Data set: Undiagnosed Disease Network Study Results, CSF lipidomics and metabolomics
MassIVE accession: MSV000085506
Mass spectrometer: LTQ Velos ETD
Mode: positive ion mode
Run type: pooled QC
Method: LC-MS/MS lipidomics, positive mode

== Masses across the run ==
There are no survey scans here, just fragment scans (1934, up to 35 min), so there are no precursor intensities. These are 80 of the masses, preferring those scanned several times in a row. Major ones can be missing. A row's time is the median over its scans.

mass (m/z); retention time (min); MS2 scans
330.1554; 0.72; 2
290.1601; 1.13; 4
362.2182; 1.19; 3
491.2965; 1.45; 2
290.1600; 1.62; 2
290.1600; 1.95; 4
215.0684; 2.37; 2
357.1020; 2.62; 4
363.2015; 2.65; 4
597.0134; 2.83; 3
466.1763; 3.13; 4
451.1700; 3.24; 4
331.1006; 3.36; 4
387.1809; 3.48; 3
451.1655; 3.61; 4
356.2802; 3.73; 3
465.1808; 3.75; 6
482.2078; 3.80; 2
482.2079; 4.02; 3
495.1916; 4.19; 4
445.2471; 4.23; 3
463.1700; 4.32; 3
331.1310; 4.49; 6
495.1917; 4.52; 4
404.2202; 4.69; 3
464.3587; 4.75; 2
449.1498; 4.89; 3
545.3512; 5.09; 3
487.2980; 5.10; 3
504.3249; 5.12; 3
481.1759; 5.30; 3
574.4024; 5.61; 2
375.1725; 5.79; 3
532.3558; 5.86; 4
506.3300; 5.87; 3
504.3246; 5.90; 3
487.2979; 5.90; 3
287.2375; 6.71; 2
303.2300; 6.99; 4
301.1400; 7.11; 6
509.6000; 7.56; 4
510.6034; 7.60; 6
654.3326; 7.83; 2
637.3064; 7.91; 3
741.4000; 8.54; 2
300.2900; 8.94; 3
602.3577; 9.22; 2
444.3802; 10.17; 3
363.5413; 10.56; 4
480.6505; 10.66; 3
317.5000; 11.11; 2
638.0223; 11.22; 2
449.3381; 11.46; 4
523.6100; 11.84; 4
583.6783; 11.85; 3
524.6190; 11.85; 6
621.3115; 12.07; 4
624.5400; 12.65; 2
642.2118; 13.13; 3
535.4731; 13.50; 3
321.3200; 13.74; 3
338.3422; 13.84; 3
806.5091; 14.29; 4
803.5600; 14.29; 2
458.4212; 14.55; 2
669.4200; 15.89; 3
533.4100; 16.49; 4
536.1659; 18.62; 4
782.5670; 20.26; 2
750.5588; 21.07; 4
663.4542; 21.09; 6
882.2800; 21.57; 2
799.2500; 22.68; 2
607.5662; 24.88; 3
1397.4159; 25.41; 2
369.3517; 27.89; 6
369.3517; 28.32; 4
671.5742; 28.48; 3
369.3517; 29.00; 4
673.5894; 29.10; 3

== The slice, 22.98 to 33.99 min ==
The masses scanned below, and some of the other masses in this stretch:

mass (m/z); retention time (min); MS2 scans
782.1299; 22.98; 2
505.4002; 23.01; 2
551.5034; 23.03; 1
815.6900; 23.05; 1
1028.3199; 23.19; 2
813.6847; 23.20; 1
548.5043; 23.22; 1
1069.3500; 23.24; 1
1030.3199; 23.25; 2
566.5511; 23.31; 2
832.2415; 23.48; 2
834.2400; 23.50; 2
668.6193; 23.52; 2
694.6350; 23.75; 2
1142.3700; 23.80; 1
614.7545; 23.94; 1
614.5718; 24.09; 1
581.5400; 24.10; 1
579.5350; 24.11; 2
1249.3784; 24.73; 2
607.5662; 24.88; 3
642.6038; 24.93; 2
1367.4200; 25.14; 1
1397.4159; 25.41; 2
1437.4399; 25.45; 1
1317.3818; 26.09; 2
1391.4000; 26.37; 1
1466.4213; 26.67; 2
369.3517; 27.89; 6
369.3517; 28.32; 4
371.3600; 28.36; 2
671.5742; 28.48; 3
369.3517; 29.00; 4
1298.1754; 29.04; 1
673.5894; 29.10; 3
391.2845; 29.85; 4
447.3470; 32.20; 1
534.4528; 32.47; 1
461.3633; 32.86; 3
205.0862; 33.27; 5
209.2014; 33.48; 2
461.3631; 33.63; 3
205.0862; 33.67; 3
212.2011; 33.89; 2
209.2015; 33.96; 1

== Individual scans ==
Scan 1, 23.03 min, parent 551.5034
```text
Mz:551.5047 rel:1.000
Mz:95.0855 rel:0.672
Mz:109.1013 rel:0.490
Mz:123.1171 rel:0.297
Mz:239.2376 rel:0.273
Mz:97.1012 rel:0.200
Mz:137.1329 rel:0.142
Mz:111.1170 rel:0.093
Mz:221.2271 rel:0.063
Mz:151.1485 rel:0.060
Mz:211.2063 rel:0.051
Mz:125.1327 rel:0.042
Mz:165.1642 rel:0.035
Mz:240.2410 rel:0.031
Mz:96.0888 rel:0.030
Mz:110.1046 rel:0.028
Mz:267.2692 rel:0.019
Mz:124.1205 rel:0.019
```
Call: Composition C35H67O4+; not identified further. Estimated probability 1.00. Class: Glycerolipids.
Fragment ions:
- 551.5047: precursor
- 239.2376: C16H31O+
- 221.2271: C16H29+
- 211.2063: C14H27O+
- 165.1642: C12H21+
- 151.1485: C11H19+
- 137.1329: C10H17+
- 125.1327: C9H17+
- 123.1171: C9H15+
- 111.1170: C8H15+
- 109.1013: C8H13+
- 97.1012: C7H13+
- 95.0855: C7H11+

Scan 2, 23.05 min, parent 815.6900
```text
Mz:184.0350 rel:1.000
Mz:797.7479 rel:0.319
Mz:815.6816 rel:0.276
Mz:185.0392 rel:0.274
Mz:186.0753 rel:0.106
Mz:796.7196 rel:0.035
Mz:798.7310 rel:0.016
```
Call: Ion formula probably C47H94N2O6P+. What was isolated is the M+2 isotope of that ion.

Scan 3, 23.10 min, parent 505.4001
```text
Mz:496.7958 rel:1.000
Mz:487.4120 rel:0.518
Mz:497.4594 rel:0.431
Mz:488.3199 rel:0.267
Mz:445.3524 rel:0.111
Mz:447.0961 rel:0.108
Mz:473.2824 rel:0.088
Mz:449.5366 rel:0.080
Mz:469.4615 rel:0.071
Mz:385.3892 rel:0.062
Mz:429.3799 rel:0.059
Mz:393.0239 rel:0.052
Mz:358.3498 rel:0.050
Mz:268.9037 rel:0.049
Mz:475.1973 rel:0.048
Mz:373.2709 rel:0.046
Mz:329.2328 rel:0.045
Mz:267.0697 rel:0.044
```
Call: Ion formula probably C30H53N2O4+. A better scan would help confirm this. Some main peaks are unassigned, so the spectrum may be mixed.

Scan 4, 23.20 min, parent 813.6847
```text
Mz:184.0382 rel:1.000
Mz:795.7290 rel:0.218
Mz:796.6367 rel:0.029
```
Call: Ion formula probably C47H94N2O6P+. Estimated probability 0.56.

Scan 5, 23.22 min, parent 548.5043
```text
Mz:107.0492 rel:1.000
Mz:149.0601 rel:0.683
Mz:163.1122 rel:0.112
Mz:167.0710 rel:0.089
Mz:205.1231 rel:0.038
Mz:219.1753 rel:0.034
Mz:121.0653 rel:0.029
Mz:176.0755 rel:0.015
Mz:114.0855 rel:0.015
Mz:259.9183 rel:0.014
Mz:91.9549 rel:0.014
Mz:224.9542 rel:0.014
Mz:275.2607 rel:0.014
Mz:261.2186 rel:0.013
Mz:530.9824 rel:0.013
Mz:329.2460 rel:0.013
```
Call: [M+NH4]+ of C35H62O3; probably Irganox 1076, CCCCCCCCCCCCCCCCCCOC(=O)CCc1cc(C(C)(C)C)c(O)c(C(C)(C)C)c1 or a near isomer. Estimated probability 0.81. Class: Fatty Acyls.
Fragment ions:
- 167.0710: C9H11O3+
- 163.1122: C11H15O+
- 149.0601: C9H9O2+
- 107.0492: C7H7O+

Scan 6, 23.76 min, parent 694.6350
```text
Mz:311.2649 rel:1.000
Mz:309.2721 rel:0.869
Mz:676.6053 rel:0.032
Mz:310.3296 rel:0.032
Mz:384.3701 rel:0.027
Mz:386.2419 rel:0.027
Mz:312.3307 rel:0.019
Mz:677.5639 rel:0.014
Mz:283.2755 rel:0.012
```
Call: Ion formula probably C43H84NO5+. A better scan would help confirm this. Some main peaks are unassigned, so the spectrum may be mixed.

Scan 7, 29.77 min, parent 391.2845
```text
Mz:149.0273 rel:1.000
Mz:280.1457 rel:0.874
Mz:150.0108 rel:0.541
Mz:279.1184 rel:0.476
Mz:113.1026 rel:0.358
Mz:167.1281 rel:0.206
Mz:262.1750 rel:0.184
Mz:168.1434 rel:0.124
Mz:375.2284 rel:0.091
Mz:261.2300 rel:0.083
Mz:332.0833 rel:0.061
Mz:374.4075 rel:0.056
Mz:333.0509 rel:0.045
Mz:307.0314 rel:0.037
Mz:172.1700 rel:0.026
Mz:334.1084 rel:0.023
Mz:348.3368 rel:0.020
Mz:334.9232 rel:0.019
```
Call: Ion formula probably C24H39O4+. Some main peaks are unassigned, so the spectrum may be mixed.

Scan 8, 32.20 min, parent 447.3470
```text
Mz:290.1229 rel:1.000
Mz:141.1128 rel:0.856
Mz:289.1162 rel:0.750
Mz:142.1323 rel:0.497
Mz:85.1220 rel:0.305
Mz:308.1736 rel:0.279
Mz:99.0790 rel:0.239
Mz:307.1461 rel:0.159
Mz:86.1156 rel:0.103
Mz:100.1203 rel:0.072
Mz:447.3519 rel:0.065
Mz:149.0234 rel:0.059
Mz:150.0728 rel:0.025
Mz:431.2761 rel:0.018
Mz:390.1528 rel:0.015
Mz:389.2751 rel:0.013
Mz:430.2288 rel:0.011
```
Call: Ion formula probably C28H47O4+. A better scan would help confirm this. Some main peaks are unassigned, so the spectrum may be mixed.

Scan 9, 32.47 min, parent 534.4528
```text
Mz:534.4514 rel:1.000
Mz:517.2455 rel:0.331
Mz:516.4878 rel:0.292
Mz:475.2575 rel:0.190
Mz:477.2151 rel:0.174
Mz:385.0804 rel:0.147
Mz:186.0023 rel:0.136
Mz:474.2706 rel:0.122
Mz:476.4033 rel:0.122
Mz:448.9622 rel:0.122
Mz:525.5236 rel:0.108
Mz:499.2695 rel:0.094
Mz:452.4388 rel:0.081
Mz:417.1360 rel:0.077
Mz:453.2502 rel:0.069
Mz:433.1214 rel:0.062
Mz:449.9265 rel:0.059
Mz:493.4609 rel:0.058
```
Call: Ion formula probably C33H60NO4+. A better scan would help confirm this. Some main peaks are unassigned, so the spectrum may be mixed.

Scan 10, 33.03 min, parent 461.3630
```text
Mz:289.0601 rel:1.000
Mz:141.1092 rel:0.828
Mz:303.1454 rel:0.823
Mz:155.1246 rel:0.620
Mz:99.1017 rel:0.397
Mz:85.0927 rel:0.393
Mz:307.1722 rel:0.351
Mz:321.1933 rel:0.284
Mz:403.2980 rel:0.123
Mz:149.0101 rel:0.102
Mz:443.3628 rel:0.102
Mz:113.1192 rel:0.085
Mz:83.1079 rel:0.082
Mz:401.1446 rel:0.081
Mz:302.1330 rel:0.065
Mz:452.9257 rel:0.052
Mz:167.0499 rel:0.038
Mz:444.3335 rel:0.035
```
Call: Ion formula probably C29H49O4+. This ion alone may not settle the call. Some main peaks are unassigned, so the spectrum may be mixed.

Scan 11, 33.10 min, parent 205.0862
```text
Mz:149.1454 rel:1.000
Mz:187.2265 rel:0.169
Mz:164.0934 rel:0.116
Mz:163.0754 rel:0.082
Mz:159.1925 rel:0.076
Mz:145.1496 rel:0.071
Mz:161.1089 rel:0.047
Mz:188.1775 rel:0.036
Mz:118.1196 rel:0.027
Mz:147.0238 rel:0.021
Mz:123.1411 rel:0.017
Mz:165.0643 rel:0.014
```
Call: Composition C12H13O3+; not identified further. A better scan would help confirm this. Some main peaks are unassigned, so the spectrum may be mixed.

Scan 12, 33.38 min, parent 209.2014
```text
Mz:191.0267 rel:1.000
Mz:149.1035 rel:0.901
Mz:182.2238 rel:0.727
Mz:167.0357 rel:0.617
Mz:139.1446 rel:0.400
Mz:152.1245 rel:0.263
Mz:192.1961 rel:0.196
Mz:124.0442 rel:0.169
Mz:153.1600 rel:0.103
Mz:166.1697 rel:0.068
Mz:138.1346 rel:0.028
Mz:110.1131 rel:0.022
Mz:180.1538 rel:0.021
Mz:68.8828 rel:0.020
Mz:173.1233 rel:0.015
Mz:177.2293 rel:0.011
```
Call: Ion formula probably C13H25N2+. A better scan would help confirm this. Some main peaks are unassigned, so the spectrum may be mixed.

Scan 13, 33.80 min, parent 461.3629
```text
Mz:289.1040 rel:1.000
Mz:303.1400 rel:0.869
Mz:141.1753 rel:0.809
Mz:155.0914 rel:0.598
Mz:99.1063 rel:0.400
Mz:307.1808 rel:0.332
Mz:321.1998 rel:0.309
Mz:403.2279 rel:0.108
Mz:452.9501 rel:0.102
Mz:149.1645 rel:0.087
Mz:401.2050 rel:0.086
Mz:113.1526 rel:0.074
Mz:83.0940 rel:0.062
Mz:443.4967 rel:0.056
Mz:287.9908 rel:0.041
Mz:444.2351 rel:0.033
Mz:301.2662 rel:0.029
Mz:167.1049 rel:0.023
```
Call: Ion formula probably C29H49O4+. This ion alone may not settle the call. Some main peaks are unassigned, so the spectrum may be mixed.

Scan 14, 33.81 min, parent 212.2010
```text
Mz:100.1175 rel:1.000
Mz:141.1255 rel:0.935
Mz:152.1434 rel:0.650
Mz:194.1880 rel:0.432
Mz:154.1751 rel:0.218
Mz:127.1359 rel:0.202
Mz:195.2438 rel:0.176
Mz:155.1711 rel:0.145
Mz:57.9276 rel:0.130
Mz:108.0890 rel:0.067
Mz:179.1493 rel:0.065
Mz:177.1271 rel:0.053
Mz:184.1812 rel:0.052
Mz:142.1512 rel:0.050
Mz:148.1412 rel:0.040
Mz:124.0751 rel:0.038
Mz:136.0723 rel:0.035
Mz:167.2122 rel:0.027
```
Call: Likely formula C13H25NO ([M+H]+, ion C13H26NO+). Some main peaks are unassigned, so the spectrum may be mixed.

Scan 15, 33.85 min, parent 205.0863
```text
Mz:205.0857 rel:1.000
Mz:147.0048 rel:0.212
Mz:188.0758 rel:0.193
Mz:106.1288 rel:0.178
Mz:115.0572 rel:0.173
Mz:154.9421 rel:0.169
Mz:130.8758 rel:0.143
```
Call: Composition C12H13O3+; not identified further. A better scan would help confirm this.

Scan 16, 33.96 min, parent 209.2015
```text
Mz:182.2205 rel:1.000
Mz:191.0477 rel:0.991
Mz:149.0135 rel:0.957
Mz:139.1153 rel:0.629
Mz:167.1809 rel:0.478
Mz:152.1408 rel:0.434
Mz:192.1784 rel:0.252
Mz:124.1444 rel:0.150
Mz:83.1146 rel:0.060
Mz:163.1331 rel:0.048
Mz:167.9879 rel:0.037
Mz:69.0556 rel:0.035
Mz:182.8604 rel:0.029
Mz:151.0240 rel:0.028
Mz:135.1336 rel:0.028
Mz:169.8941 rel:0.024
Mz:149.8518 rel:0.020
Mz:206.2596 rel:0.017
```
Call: Reads as siloxane background ion. A better scan would help confirm this. Estimated probability 0.93.

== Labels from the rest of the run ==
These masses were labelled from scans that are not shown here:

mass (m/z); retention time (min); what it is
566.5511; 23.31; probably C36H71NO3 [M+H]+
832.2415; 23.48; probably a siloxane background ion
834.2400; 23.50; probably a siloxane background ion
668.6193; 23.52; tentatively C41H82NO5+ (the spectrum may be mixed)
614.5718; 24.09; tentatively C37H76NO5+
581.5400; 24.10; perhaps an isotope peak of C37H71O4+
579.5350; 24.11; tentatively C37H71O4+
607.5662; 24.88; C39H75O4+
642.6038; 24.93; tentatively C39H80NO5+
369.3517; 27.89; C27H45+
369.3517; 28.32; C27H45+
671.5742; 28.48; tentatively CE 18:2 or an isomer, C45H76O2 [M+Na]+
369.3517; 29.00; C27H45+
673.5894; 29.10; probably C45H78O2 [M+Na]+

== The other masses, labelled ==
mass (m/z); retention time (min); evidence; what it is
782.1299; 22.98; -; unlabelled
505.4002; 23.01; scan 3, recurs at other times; tentatively C30H53N2O4+ (the spectrum may be mixed) (perhaps background, or a peak's tail)
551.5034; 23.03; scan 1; C35H67O4+
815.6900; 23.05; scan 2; perhaps an isotope peak of C47H94N2O6P+
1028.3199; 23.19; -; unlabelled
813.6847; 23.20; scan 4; tentatively C47H94N2O6P+
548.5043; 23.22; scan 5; likely Irganox 1076 or an isomer, C35H62O3 [M+NH4]+, usually a lab contaminant
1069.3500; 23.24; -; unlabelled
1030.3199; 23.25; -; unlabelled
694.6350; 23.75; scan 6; tentatively C43H84NO5+ (the spectrum may be mixed)
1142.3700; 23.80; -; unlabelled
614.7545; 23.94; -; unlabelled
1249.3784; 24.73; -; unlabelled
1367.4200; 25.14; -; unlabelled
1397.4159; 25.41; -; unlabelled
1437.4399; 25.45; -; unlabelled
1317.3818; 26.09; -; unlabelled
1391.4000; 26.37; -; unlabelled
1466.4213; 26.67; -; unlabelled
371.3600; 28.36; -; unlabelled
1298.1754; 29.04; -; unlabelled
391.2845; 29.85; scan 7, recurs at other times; tentatively C24H39O4+ (the spectrum may be mixed) (perhaps background, or a peak's tail)
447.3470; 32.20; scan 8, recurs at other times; tentatively C28H47O4+ (the spectrum may be mixed) (perhaps background, or a peak's tail)
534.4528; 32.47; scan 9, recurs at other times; tentatively C33H60NO4+ (the spectrum may be mixed) (perhaps background, or a peak's tail)
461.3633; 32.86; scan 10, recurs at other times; tentatively C29H49O4+ (the spectrum may be mixed) (perhaps background, or a peak's tail)
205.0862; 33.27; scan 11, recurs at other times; probably C12H13O3+ (the spectrum may be mixed) (perhaps background, or a peak's tail)
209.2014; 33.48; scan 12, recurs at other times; tentatively C13H25N2+ (the spectrum may be mixed) (perhaps background, or a peak's tail)
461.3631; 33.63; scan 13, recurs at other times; tentatively C29H49O4+ (the spectrum may be mixed) (perhaps background, or a peak's tail)
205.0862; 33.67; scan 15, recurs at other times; probably C12H13O3+ (perhaps background, or a peak's tail)
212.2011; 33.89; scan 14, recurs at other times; probably C13H25NO [M+H]+ (the spectrum may be mixed) (perhaps background, or a peak's tail)
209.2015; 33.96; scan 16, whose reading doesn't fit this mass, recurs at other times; unlabelled (perhaps background, or a peak's tail)